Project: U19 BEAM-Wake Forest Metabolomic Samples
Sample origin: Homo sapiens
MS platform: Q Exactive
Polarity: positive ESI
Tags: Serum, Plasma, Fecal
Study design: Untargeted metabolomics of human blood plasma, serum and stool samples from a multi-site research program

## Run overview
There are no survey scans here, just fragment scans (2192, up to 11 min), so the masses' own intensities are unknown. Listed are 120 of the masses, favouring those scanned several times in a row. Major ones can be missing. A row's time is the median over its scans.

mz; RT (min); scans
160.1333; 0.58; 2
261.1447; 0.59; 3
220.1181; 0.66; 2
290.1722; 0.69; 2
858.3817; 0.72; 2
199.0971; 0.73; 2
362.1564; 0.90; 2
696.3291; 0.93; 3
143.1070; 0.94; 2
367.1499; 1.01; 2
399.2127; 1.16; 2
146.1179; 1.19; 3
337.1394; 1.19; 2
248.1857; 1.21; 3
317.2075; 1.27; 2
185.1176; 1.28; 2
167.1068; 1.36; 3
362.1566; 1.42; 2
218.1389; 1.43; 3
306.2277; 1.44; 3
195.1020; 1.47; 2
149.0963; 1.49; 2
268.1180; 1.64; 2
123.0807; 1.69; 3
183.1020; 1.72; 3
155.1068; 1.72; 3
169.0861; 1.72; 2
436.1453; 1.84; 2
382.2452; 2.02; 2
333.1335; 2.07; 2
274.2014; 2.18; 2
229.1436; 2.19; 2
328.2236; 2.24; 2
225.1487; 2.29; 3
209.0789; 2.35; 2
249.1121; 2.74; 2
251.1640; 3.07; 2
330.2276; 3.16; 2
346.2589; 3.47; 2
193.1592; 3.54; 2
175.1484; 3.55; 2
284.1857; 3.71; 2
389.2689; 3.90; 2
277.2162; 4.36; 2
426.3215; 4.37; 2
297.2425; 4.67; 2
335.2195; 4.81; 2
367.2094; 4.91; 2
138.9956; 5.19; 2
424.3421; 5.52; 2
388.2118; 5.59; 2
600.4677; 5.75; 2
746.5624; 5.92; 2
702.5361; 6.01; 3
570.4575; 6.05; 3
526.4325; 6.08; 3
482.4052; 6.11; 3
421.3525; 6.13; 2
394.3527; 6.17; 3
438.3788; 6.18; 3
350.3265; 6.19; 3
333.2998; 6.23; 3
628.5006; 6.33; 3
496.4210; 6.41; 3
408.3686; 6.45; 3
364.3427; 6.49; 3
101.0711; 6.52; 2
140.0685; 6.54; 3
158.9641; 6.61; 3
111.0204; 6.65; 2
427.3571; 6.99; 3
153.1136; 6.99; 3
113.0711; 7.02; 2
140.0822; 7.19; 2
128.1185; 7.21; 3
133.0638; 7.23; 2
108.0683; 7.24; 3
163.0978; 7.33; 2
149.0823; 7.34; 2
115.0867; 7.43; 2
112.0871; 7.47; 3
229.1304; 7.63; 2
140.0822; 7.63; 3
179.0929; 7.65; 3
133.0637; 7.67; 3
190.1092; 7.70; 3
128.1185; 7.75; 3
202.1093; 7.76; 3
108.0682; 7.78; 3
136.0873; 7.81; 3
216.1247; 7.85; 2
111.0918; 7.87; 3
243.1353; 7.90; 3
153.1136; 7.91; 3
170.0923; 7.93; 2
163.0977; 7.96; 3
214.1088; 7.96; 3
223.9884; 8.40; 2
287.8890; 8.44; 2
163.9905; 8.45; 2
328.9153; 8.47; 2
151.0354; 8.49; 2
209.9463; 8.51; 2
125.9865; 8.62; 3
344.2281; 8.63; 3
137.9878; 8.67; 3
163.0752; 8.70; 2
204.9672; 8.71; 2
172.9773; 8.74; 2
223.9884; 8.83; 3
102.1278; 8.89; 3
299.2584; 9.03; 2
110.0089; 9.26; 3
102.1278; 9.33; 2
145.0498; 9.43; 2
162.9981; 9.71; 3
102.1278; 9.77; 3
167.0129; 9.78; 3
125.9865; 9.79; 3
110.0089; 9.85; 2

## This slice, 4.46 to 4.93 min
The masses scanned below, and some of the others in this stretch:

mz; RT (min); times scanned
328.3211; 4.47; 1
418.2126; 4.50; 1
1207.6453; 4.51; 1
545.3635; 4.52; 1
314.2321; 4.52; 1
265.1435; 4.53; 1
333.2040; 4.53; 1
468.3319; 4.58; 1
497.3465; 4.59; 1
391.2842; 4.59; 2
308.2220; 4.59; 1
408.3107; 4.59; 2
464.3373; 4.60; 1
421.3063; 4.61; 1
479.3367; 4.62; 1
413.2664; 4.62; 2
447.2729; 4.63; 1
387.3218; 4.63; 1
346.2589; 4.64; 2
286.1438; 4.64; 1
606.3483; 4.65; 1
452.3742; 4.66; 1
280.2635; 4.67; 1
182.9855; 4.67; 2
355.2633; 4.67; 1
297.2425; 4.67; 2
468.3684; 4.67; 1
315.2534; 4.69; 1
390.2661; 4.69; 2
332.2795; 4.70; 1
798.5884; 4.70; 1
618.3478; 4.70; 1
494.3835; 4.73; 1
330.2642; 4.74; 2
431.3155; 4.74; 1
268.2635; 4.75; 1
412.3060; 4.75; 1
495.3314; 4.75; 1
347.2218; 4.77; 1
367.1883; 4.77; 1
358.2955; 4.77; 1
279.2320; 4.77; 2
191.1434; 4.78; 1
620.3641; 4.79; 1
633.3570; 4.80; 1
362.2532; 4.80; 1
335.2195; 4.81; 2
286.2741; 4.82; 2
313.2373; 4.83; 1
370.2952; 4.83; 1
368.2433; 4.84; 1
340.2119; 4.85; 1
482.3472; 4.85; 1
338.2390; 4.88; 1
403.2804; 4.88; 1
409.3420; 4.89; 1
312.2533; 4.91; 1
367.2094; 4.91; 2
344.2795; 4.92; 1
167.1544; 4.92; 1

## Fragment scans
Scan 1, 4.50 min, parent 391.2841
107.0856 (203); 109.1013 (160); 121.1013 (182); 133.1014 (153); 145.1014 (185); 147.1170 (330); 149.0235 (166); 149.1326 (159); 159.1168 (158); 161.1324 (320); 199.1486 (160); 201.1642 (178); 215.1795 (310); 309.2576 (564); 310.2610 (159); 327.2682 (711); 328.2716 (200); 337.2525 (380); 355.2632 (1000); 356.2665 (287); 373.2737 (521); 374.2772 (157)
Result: C24H38O4, seen as [M+H]+. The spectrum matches 12-Ketolithocholic acid, C1(=O)CC2C(CCC3CC(O)CCC32C)C2CCC(C(C)CCC(=O)O)C12C (MSI level 2). Compound class: Lipids and lipid-like molecules / Steroids and steroid derivatives.
Peak formulas, by exact mass: m/z 107.0856 C8H11+; m/z 109.1013 C8H13+; m/z 121.1013 C9H13+; m/z 133.1014 C10H13+; m/z 145.1014 C11H13+; m/z 147.1170 C11H15+; m/z 149.1326 C11H17+; m/z 159.1168 C12H15+; m/z 161.1324 C12H17+; m/z 199.1486 C15H19+; m/z 201.1642 C15H21+; m/z 215.1795 C16H23+; m/z 309.2576 C23H33+; m/z 327.2682 C23H35O+ (loss of CH2O2 + H2O); m/z 337.2525 C24H33O+ (loss of 3 H2O); m/z 355.2632 C24H35O2+ (loss of 2 H2O); m/z 373.2737 C24H37O3+ (loss of H2O)

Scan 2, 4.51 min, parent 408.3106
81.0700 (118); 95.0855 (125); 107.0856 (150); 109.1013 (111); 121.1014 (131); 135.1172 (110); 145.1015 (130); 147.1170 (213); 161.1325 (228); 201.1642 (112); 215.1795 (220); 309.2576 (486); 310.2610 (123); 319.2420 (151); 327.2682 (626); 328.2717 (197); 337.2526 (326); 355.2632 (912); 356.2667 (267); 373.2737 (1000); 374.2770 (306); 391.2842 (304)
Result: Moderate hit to 12-Ketolithocholic acid, C(=O)(O)CCC(C)C1CCC2C3CCC4CC(O)CCC4(C)C3CC(=O)C12C; C24H38O4 as [M+NH4]+. The formula is firmer than the structure. Belongs to Lipids and lipid-like molecules / Steroids and steroid derivatives.
Peak formulas, by exact mass: m/z 81.0700 C6H9+; m/z 95.0855 C7H11+; m/z 107.0856 C8H11+; m/z 109.1013 C8H13+; m/z 121.1014 C9H13+; m/z 135.1172 C10H15+; m/z 145.1015 C11H13+; m/z 147.1170 C11H15+; m/z 161.1325 C12H17+; m/z 201.1642 C15H21+; m/z 215.1795 C16H23+; m/z 309.2576 C23H33+; m/z 337.2526 C24H33O+; m/z 355.2632 C24H35O2+ (loss of 2 H2O + NH3); m/z 373.2737 C24H37O3+ (loss of H2O + NH3); m/z 391.2842 C24H39O4+ (loss of NH3)

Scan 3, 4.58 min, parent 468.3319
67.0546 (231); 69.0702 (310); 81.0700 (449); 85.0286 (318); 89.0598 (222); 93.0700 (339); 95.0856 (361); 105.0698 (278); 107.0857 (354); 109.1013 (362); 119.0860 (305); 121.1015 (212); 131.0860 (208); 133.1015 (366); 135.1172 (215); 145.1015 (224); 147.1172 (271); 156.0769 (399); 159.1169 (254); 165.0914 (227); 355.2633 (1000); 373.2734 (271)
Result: Ion formula probably C26H46NO6+. Confidence 0.60.
Peak formulas, by exact mass: m/z 67.0546 C5H7+; m/z 69.0702 C5H9+; m/z 81.0700 C6H9+; m/z 85.0286 C4H5O2+; m/z 93.0700 C7H9+; m/z 95.0856 C7H11+; m/z 105.0698 C8H9+; m/z 107.0857 C8H11+; m/z 109.1013 C8H13+; m/z 119.0860 C9H11+; m/z 121.1015 C9H13+; m/z 131.0860 C10H11+; m/z 133.1015 C10H13+; m/z 135.1172 C10H15+; m/z 145.1015 C11H13+; m/z 147.1172 C11H15+; m/z 159.1169 C12H15+; m/z 165.0914 C10H13O2+; m/z 355.2633 C24H35O2+; m/z 373.2734 C24H37O3+

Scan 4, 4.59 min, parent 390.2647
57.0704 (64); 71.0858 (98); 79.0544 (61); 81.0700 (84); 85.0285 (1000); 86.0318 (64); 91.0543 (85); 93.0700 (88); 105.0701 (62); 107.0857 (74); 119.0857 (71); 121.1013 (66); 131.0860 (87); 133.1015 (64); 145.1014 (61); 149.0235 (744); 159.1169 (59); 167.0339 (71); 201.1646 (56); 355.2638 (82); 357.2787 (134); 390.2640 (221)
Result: The ion is C23H36NO4+. Confidence 0.99. Class: Fatty Acyls.
Peak formulas, by exact mass: m/z 57.0704 C4H9+; m/z 71.0858 C5H11+; m/z 79.0544 C6H7+; m/z 81.0700 C6H9+; m/z 85.0285 C4H5O2+; m/z 91.0543 C7H7+; m/z 93.0700 C7H9+; m/z 105.0701 C8H9+; m/z 107.0857 C8H11+; m/z 119.0857 C9H11+; m/z 121.1013 C9H13+; m/z 131.0860 C10H11+; m/z 133.1015 C10H13+; m/z 145.1014 C11H13+; m/z 149.0235 C8H5O3+; m/z 159.1169 C12H15+; m/z 167.0339 C8H7O4+; m/z 201.1646 C15H21+; m/z 390.2640 C23H36NO4+ (precursor)

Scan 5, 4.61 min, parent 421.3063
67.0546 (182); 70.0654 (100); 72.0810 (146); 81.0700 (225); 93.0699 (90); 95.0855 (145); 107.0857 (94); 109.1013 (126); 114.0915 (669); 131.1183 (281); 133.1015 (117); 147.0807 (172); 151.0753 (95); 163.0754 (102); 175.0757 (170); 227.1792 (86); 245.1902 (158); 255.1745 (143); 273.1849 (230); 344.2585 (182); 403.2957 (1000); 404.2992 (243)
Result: C24H41N2O4+; most likely C24H40N2O4 as [M+H]+. No structure assigned. Confidence 0.82.
Peak formulas, by exact mass: m/z 67.0546 C5H7+; m/z 70.0654 C4H8N+; m/z 72.0810 C4H10N+; m/z 81.0700 C6H9+; m/z 93.0699 C7H9+; m/z 95.0855 C7H11+; m/z 107.0857 C8H11+; m/z 109.1013 C8H13+; m/z 114.0915 C6H12NO+; m/z 131.1183 C6H15N2O+; m/z 133.1015 C10H13+; m/z 147.0807 C10H11O+; m/z 151.0753 C9H11O2+; m/z 163.0754 C10H11O2+; m/z 175.0757 C11H11O2+; m/z 227.1792 C17H23+; m/z 245.1902 C17H25O+; m/z 273.1849 C18H25O2+; m/z 344.2585 C22H34NO2+ (loss of C2H7NO2); m/z 403.2957 C24H39N2O3+ (loss of H2O)

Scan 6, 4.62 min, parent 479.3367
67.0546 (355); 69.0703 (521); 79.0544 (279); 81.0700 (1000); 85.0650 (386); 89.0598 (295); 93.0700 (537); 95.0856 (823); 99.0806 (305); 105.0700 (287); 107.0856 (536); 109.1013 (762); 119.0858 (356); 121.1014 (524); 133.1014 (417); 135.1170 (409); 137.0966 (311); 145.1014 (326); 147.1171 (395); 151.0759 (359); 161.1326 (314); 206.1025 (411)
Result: C28H47O6+; most likely C28H46O6 as [M+H]+. No structure assigned. Confidence 0.79.
Peak formulas, by exact mass: m/z 67.0546 C5H7+; m/z 69.0703 C5H9+; m/z 79.0544 C6H7+; m/z 81.0700 C6H9+; m/z 85.0650 C5H9O+; m/z 93.0700 C7H9+; m/z 95.0856 C7H11+; m/z 99.0806 C6H11O+; m/z 105.0700 C8H9+; m/z 107.0856 C8H11+; m/z 109.1013 C8H13+; m/z 119.0858 C9H11+; m/z 121.1014 C9H13+; m/z 133.1014 C10H13+; m/z 135.1170 C10H15+; m/z 137.0966 C9H13O+; m/z 145.1014 C11H13+; m/z 147.1171 C11H15+; m/z 151.0759 C9H11O2+; m/z 161.1326 C12H17+

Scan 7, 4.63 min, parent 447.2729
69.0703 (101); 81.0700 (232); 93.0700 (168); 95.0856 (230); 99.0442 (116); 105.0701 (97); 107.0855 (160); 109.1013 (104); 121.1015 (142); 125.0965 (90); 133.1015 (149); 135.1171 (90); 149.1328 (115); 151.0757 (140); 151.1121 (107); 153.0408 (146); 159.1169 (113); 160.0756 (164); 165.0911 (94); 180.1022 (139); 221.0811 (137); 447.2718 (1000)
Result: Ion formula probably C24H40NaO6+. This scan alone may not settle the call. Confidence 0.76.
Peak formulas, by exact mass: m/z 69.0703 C5H9+; m/z 81.0700 C6H9+; m/z 93.0700 C7H9+; m/z 95.0856 C7H11+; m/z 99.0442 C5H7O2+; m/z 105.0701 C8H9+; m/z 107.0855 C8H11+; m/z 109.1013 C8H13+; m/z 121.1015 C9H13+; m/z 125.0965 C8H13O+; m/z 133.1015 C10H13+; m/z 135.1171 C10H15+; m/z 149.1328 C11H17+; m/z 151.0757 C9H11O2+; m/z 151.1121 C10H15O+; m/z 159.1169 C12H15+; m/z 165.0911 C10H13O2+; m/z 221.0811 C12H13O4+; m/z 447.2718 C24H40NaO6+ (precursor)

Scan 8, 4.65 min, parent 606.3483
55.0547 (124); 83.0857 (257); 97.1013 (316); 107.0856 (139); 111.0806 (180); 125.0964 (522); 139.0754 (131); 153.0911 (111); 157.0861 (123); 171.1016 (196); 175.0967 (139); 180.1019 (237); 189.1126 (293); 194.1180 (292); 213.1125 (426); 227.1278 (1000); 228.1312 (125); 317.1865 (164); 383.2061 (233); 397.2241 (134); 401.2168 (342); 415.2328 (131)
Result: The ion is C29H52NO12+. Confidence 0.98. Class: Glycerolipids.
Peak formulas, by exact mass: m/z 55.0547 C4H7+; m/z 83.0857 C6H11+; m/z 97.1013 C7H13+; m/z 107.0856 C8H11+; m/z 111.0806 C7H11O+; m/z 125.0964 C8H13O+; m/z 139.0754 C8H11O2+; m/z 153.0911 C9H13O2+; m/z 157.0861 C8H13O3+; m/z 171.1016 C9H15O3+; m/z 175.0967 C8H15O4+; m/z 180.1019 C10H14NO2+; m/z 189.1126 C9H17O4+; m/z 194.1180 C11H16NO2+; m/z 213.1125 C11H17O4+; m/z 227.1278 C12H19O4+; m/z 383.2061 C20H31O7+; m/z 401.2168 C20H33O8+; m/z 415.2328 C21H35O8+

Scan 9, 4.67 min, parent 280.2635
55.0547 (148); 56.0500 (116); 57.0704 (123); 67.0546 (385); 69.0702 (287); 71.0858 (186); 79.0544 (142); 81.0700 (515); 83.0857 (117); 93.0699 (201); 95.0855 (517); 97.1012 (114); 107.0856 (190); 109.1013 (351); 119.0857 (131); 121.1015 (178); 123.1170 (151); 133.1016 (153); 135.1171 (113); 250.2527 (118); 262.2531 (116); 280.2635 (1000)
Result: The ion is C18H34NO+. Confidence 0.99.
Peak formulas, by exact mass: m/z 55.0547 C4H7+; m/z 56.0500 C3H6N+; m/z 57.0704 C4H9+; m/z 67.0546 C5H7+; m/z 69.0702 C5H9+; m/z 71.0858 C5H11+; m/z 79.0544 C6H7+; m/z 81.0700 C6H9+; m/z 83.0857 C6H11+; m/z 93.0699 C7H9+; m/z 95.0855 C7H11+; m/z 97.1012 C7H13+; m/z 107.0856 C8H11+; m/z 109.1013 C8H13+; m/z 119.0857 C9H11+; m/z 121.1015 C9H13+; m/z 123.1170 C9H15+; m/z 133.1016 C10H13+; m/z 135.1171 C10H15+; m/z 250.2527 C17H32N+ (loss of CH2O); m/z 262.2531 C18H32N+ (loss of H2O); m/z 280.2635 C18H34NO+ (precursor)

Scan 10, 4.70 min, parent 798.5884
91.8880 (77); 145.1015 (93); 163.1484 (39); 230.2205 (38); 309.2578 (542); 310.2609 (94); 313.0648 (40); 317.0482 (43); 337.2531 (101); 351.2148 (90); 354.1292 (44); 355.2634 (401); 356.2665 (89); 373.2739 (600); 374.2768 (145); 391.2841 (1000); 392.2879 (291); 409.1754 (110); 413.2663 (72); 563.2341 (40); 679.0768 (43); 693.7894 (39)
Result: [2M+NH4]+ of C24H38O4; probably 12-Ketolithocholic acid, CC(CCC(=O)O)C1CCC2C3CCC4CC(O)CCC4(C)C3CC(=O)C12C or a near isomer. Confidence 0.72. Class: Steroids and steroid derivatives. Another ion of the same compound would help confirm this.
Peak formulas, by exact mass: m/z 145.1015 C11H13+; m/z 309.2578 C23H33+; m/z 337.2531 C24H33O+; m/z 355.2634 C24H35O2+; m/z 373.2739 C24H37O3+; m/z 391.2841 C24H39O4+

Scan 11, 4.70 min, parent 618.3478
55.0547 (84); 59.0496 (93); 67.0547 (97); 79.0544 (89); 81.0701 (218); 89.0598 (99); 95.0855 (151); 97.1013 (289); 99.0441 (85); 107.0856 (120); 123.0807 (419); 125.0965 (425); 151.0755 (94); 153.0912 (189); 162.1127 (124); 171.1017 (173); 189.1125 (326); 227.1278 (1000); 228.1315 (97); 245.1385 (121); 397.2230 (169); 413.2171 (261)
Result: Tentative formulas, best first: C30H52NO12+, score 0.68. Assuming C30H52NO12+: fragment formulas: 413.2171 C21H33O8+, 397.2230 C21H33O7+, 245.1385 C12H21O5+, 227.1278 C12H19O4+, 189.1125 C9H17O4+, 171.1017 C9H15O3+, 162.1127 C7H16NO3+, 153.0912 C9H13O2+, 151.0755 C9H11O2+, 125.0965 C8H13O+, 123.0807 C8H11O+, 107.0856 C8H11+, 99.0441 C5H7O2+, 97.1013 C7H13+, 95.0855 C7H11+, 89.0598 C4H9O2+, 81.0701 C6H9+, 79.0544 C6H7+, 67.0547 C5H7+, 59.0496 C3H7O+, 55.0547 C4H7+.

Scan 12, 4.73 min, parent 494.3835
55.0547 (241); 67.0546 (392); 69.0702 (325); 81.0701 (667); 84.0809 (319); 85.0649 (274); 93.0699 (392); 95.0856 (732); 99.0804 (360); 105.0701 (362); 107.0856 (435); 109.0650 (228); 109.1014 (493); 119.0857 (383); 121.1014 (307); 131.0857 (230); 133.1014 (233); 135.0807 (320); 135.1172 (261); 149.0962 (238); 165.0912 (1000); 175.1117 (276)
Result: The ion is C29H52NO5+. Confidence 0.99. Class: Prenol lipids.
Peak formulas, by exact mass: m/z 55.0547 C4H7+; m/z 67.0546 C5H7+; m/z 69.0702 C5H9+; m/z 81.0701 C6H9+; m/z 85.0649 C5H9O+; m/z 93.0699 C7H9+; m/z 95.0856 C7H11+; m/z 99.0804 C6H11O+; m/z 105.0701 C8H9+; m/z 107.0856 C8H11+; m/z 109.0650 C7H9O+; m/z 109.1014 C8H13+; m/z 119.0857 C9H11+; m/z 121.1014 C9H13+; m/z 131.0857 C10H11+; m/z 133.1014 C10H13+; m/z 135.0807 C9H11O+; m/z 135.1172 C10H15+; m/z 149.0962 C10H13O+; m/z 165.0912 C10H13O2+; m/z 175.1117 C12H15O+

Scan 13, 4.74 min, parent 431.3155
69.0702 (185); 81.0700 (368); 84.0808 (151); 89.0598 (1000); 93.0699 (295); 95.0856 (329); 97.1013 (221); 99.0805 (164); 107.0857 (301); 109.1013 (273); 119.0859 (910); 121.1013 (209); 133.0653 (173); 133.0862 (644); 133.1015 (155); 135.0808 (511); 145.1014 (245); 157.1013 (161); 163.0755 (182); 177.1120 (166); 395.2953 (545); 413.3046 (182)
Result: Precursor loses H2O to 413.3046, 2 H2O to 395.2953. By mass alone: 157.1013 C12H13+, 145.1014 C11H13+, 135.0808 C9H11O+, 133.1015 C10H13+, 133.0862 C6H13O3+, 121.1013 C9H13+, 119.0859 C9H11+, 109.1013 C8H13+, 107.0857 C8H11+, 99.0805 C6H11O+, 97.1013 C7H13+, 95.0856 C7H11+, 93.0699 C7H9+, 89.0598 C4H9O2+, 84.0808 C5H10N+, 81.0700 C6H9+, 69.0702 C5H9+.

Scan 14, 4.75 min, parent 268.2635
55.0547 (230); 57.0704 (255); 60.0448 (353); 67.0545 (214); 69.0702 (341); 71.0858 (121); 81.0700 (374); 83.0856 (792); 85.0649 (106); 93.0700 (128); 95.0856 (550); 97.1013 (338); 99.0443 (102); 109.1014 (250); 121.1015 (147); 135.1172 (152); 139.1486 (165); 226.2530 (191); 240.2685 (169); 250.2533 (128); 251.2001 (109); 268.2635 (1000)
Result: The ion is C17H34NO+. Confidence 0.99.
Peak formulas, by exact mass: m/z 55.0547 C4H7+; m/z 57.0704 C4H9+; m/z 60.0448 C2H6NO+; m/z 67.0545 C5H7+; m/z 69.0702 C5H9+; m/z 71.0858 C5H11+; m/z 81.0700 C6H9+; m/z 83.0856 C6H11+; m/z 85.0649 C5H9O+; m/z 93.0700 C7H9+; m/z 95.0856 C7H11+; m/z 97.1013 C7H13+; m/z 109.1014 C8H13+; m/z 121.1015 C9H13+; m/z 135.1172 C10H15+; m/z 139.1486 C10H19+; m/z 226.2530 C15H32N+ (loss of C2H2O); m/z 240.2685 C16H34N+ (loss of CO); m/z 250.2533 C17H32N+ (loss of H2O); m/z 268.2635 C17H34NO+ (precursor)

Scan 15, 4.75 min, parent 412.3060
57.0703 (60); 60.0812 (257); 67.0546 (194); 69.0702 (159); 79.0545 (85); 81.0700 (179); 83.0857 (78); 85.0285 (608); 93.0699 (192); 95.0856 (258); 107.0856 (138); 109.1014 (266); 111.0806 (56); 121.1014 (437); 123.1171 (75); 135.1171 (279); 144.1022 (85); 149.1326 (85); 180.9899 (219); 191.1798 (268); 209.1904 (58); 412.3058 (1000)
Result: [M+H]+ of CAR 16:2;O, C23H41NO5 (rule-based lipid annotation).
Peak formulas, by exact mass: m/z 57.0703 C4H9+; m/z 60.0812 C3H10N+; m/z 67.0546 C5H7+; m/z 69.0702 C5H9+; m/z 79.0545 C6H7+; m/z 81.0700 C6H9+; m/z 83.0857 C6H11+; m/z 85.0285 C4H5O2+; m/z 93.0699 C7H9+; m/z 95.0856 C7H11+; m/z 107.0856 C8H11+; m/z 109.1014 C8H13+; m/z 111.0806 C7H11O+; m/z 121.1014 C9H13+; m/z 123.1171 C9H15+; m/z 135.1171 C10H15+; m/z 144.1022 C7H14NO2+; m/z 149.1326 C11H17+; m/z 191.1798 C14H23+; m/z 209.1904 C14H25O+; m/z 412.3058 C23H42NO5+ (precursor)

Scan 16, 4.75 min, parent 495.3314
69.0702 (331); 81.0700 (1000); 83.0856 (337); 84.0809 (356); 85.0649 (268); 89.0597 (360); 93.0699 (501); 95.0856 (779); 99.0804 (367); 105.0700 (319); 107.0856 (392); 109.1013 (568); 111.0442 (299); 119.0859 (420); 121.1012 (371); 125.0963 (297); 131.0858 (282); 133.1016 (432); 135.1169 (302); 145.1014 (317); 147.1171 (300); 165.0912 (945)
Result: By mass alone: 165.0912 C10H13O2+, 147.1171 C11H15+, 145.1014 C11H13+, 135.1169 C10H15+, 133.1016 C10H13+, 131.0858 C10H11+, 125.0963 C8H13O+, 121.1012 C9H13+, 119.0859 C9H11+, 111.0442 C6H7O2+, 109.1013 C8H13+, 107.0856 C8H11+, 105.0700 C8H9+, 99.0804 C6H11O+, 95.0856 C7H11+, 93.0699 C7H9+, 89.0597 C4H9O2+, 85.0649 C5H9O+, 84.0809 C5H10N+, 83.0856 C6H11+, 81.0700 C6H9+, 69.0702 C5H9+.

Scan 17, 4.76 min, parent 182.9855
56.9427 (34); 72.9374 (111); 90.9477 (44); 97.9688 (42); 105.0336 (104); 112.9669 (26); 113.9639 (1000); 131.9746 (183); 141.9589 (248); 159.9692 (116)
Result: Likely inorganic or metal-containing ion. Confidence 0.80.

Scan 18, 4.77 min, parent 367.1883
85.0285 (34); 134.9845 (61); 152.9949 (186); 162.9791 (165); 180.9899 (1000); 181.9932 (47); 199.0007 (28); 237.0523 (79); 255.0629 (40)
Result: C18H32KO5+; most likely C18H32O5 as [M+K]+. No structure assigned. Another ion of the same compound would help confirm this. Confidence 0.90.
Peak formulas, by exact mass: m/z 134.9845 C5H4KO2+; m/z 152.9949 C5H6KO3+; m/z 162.9791 C6H4KO3+; m/z 180.9899 C6H6KO4+; m/z 237.0523 C10H14KO4+

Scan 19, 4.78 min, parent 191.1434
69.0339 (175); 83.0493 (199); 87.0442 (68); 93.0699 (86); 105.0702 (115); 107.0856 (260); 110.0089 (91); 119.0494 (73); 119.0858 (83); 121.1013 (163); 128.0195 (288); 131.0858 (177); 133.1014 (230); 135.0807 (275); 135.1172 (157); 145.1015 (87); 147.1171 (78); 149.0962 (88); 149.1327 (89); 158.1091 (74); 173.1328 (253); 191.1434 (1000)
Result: C13H19O+; most likely C13H18O as [M+H]+. No structure assigned. Confidence 0.70.
Peak formulas, by exact mass: m/z 69.0339 C4H5O+; m/z 83.0493 C5H7O+; m/z 93.0699 C7H9+ (loss of C6H10O); m/z 105.0702 C8H9+ (loss of C5H10O); m/z 107.0856 C8H11+ (loss of C5H8O); m/z 119.0494 C8H7O+ (loss of C5H12); m/z 119.0858 C9H11+ (loss of C4H8O); m/z 121.1013 C9H13+ (loss of C4H6O); m/z 131.0858 C10H11+ (loss of C3H8O); m/z 133.1014 C10H13+ (loss of C3H6O); m/z 135.0807 C9H11O+ (loss of C4H8); m/z 135.1172 C10H15+ (loss of C3H4O); m/z 145.1015 C11H13+ (loss of C2H6O); m/z 147.1171 C11H15+ (loss of C2H4O); m/z 149.0962 C10H13O+ (loss of C3H6); m/z 149.1327 C11H17+ (loss of C2H2O); m/z 158.1091 C12H14+•; m/z 173.1328 C13H17+ (loss of H2O); m/z 191.1434 C13H19O+ (precursor)
Structure candidates for C13H18O [M+H]+, most likely first: 0.28 4-[(E)-but-2-enylidene]-3,5,5-trimethylcyclohex-2-en-1-one, CC=CC=C1C(C)=CC(=O)CC1(C)C; 0.26 Damascenone, CC=CC(=O)C1=C(C)C=CCC1(C)C; 0.04 1,5,9-trimethylbicyclo[4.3.1]deca-4,8-dien-3-one, CC1=CC(=O)CC2(C)CC1CC=C2C; 0.04 4,8,8a-trimethyl-1,4a,5,6-tetrahydronaphthalen-2-one, CC1=CC(=O)CC2(C)C(C)=CCCC12; 0.03 5,5,7-trimethyl-3,4,4a,6-tetrahydronaphthalen-2-one, CC1=CC2=CC(=O)CCC2C(C)(C)C1; 0.35 other

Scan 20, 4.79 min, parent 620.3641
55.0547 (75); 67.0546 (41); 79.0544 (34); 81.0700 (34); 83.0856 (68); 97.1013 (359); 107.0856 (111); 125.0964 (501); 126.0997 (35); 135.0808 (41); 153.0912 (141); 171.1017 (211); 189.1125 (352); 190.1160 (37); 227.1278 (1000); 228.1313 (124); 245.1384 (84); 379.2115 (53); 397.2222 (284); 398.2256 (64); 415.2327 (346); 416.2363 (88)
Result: Ion formula probably C30H54NO12+.
Peak formulas, by exact mass: m/z 55.0547 C4H7+; m/z 67.0546 C5H7+; m/z 83.0856 C6H11+; m/z 97.1013 C7H13+; m/z 107.0856 C8H11+; m/z 125.0964 C8H13O+; m/z 135.0808 C9H11O+; m/z 153.0912 C9H13O2+; m/z 171.1017 C9H15O3+; m/z 189.1125 C9H17O4+; m/z 227.1278 C12H19O4+; m/z 245.1384 C12H21O5+; m/z 397.2222 C21H33O7+; m/z 415.2327 C21H35O8+

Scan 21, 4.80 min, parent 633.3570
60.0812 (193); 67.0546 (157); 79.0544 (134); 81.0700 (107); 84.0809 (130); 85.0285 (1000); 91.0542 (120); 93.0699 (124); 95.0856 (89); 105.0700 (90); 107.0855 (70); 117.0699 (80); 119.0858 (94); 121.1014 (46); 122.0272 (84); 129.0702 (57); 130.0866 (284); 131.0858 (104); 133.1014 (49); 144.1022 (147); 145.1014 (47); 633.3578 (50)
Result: By mass alone: 144.1022 C7H14NO2+, 131.0858 C10H11+, 130.0866 C6H12NO2+, 129.0702 C10H9+, 119.0858 C9H11+, 117.0699 C9H9+, 107.0855 C8H11+, 105.0700 C8H9+, 95.0856 C7H11+, 93.0699 C7H9+, 91.0542 C7H7+, 85.0285 C4H5O2+, 84.0809 C5H10N+, 81.0700 C6H9+, 79.0544 C6H7+, 67.0546 C5H7+, 60.0812 C3H10N+. Tentative formulas, best first: C34H53N2O7S+, score 0.44.

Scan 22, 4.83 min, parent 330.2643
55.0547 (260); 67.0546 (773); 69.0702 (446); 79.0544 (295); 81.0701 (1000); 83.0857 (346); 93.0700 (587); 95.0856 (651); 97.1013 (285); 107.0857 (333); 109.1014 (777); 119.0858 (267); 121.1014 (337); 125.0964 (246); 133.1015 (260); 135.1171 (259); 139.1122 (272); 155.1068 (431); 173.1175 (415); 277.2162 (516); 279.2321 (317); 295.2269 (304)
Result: The ion is C18H36NO4+. Confidence 1.00.
Peak formulas, by exact mass: m/z 55.0547 C4H7+; m/z 67.0546 C5H7+; m/z 69.0702 C5H9+; m/z 79.0544 C6H7+; m/z 81.0701 C6H9+; m/z 83.0857 C6H11+; m/z 93.0700 C7H9+; m/z 95.0856 C7H11+; m/z 97.1013 C7H13+; m/z 107.0857 C8H11+; m/z 109.1014 C8H13+; m/z 119.0858 C9H11+; m/z 121.1014 C9H13+; m/z 125.0964 C8H13O+; m/z 133.1015 C10H13+; m/z 135.1171 C10H15+; m/z 139.1122 C9H15O+; m/z 155.1068 C9H15O2+; m/z 173.1175 C9H17O3+; m/z 277.2162 C18H29O2+ (loss of 2 H2O + NH3); m/z 295.2269 C18H31O3+ (loss of H2O + NH3)

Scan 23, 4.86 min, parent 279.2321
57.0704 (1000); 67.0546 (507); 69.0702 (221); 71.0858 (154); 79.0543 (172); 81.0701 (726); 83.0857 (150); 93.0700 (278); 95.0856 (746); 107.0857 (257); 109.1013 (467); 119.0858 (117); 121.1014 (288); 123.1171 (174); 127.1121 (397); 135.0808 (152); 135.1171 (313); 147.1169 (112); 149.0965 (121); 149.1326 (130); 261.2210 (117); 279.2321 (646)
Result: The ion is C18H31O2+. Confidence 1.00.
Peak formulas, by exact mass: m/z 57.0704 C4H9+; m/z 67.0546 C5H7+; m/z 69.0702 C5H9+; m/z 71.0858 C5H11+; m/z 79.0543 C6H7+; m/z 81.0701 C6H9+; m/z 83.0857 C6H11+; m/z 93.0700 C7H9+; m/z 95.0856 C7H11+; m/z 107.0857 C8H11+; m/z 109.1013 C8H13+; m/z 119.0858 C9H11+; m/z 121.1014 C9H13+; m/z 123.1171 C9H15+; m/z 127.1121 C8H15O+; m/z 135.0808 C9H11O+; m/z 135.1171 C10H15+; m/z 147.1169 C11H15+; m/z 149.0965 C10H13O+; m/z 149.1326 C11H17+; m/z 261.2210 C18H29O+ (loss of H2O); m/z 279.2321 C18H31O2+ (precursor)

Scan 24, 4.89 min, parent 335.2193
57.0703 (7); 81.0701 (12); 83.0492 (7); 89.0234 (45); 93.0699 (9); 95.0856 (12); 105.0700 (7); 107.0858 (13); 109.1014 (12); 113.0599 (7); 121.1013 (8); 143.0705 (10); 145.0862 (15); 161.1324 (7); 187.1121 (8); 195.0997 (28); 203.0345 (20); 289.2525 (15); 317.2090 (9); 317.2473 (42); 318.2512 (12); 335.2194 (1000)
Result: C18H32NaO4+; most likely C18H32O4 as [M+Na]+. No structure assigned. Confidence 0.90.
Peak formulas, by exact mass: m/z 57.0703 C4H9+; m/z 81.0701 C6H9+; m/z 83.0492 C5H7O+; m/z 89.0234 C3H5O3+; m/z 93.0699 C7H9+; m/z 95.0856 C7H11+; m/z 105.0700 C8H9+; m/z 107.0858 C8H11+; m/z 109.1014 C8H13+; m/z 113.0599 C6H9O2+; m/z 121.1013 C9H13+; m/z 143.0705 C7H11O3+; m/z 145.0862 C7H13O3+; m/z 161.1324 C12H17+; m/z 195.0997 C9H16NaO3+; m/z 317.2090 C18H30NaO3+ (loss of H2O); m/z 335.2194 C18H32NaO4+ (precursor)

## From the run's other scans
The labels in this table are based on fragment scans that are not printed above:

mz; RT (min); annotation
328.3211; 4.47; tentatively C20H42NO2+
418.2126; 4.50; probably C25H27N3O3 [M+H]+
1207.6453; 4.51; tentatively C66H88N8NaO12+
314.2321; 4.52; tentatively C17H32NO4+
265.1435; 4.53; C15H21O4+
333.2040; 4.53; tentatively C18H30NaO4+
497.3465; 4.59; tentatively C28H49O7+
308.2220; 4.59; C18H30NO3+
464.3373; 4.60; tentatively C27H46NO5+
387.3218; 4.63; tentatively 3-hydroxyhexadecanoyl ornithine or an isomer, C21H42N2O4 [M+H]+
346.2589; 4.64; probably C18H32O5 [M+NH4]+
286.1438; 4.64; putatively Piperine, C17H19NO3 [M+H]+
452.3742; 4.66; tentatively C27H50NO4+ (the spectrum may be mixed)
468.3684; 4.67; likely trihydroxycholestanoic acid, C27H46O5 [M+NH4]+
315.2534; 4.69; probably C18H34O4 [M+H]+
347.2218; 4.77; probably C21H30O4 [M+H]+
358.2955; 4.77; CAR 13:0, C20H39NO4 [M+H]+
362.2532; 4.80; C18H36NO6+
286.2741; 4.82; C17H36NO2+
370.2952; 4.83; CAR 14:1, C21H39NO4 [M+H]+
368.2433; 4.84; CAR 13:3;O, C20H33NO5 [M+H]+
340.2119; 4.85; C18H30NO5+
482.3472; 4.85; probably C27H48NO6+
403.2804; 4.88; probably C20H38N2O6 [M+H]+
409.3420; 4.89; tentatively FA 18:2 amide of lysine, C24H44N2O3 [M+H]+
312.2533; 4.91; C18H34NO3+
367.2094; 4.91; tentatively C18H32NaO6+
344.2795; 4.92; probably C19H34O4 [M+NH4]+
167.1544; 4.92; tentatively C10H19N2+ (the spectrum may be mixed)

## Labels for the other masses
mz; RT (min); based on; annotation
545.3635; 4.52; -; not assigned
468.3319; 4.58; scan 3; tentatively C26H46NO6+
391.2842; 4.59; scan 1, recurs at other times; putatively 12-Ketolithocholic acid, C24H38O4 [M+H]+ (perhaps background, or a peak's tail)
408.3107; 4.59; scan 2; tentatively 12-Ketolithocholic acid or an isomer, C24H38O4 [M+NH4]+
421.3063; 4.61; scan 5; probably C24H40N2O4 [M+H]+
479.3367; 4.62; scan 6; probably C28H46O6 [M+H]+
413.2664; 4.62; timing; probably [M+Na]+ of the molecule that gives 408.3107 (tentatively 12-Ketolithocholic acid or an isomer)
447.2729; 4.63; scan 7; tentatively C24H40NaO6+
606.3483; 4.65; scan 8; C29H52NO12+
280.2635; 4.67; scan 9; C18H34NO+
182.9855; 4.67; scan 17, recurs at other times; probably an inorganic or metal-containing ion (perhaps background, or a peak's tail)
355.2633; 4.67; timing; probably [M+H-2H2O]+ of the molecule that gives 798.5884 (likely 12-Ketolithocholic acid or an isomer)
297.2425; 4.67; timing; probably [M+H-H2O]+ of the molecule that gives 315.2534 (C18H34O4)
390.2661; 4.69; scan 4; C23H36NO4+
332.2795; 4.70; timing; probably [M+NH4]+ of the molecule that gives 315.2534 (C18H34O4)
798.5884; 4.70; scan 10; likely 12-Ketolithocholic acid or an isomer, C24H38O4 [2M+NH4]+
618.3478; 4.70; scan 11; not assigned
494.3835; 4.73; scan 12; C29H52NO5+
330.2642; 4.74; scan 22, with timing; probably [M+NH4]+ of the molecule that gives 335.2195 (C18H32O4)
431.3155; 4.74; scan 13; not assigned
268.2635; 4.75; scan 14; C17H34NO+
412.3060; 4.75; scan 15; CAR 16:2;O, C23H41NO5 [M+H]+
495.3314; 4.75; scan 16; not assigned
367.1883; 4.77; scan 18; probably C18H32O5 [M+K]+
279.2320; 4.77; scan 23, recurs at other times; C18H31O2+ (perhaps background, or a peak's tail)
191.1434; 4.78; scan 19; probably C13H18O [M+H]+
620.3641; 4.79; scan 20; tentatively C30H54NO12+
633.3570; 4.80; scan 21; not assigned
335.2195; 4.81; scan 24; probably C18H32O4 [M+Na]+
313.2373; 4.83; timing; probably [M+H]+ of the molecule that gives 335.2195 (C18H32O4)
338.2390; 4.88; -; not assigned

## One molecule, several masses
- At 4.59 min, 2 masses probably come from one molecule, tentatively 12-Ketolithocholic acid or an isomer (C24H38O4): 408.3107 [M+NH4]+ and 413.2664 [M+Na]+.
- At 4.69 min, 3 masses probably come from one molecule, C18H34O4: 315.2534 [M+H]+, 332.2795 [M+NH4]+ and 297.2425 [M+H-H2O]+.
- At 4.70 min, 2 masses probably come from one molecule, likely 12-Ketolithocholic acid or an isomer (C24H38O4): 798.5884 [2M+NH4]+ and 355.2633 [M+H-2H2O]+.
- At 4.81 min, 3 masses probably come from one molecule, C18H32O4: 335.2195 [M+Na]+, 313.2373 [M+H]+ and 330.2642 [M+NH4]+.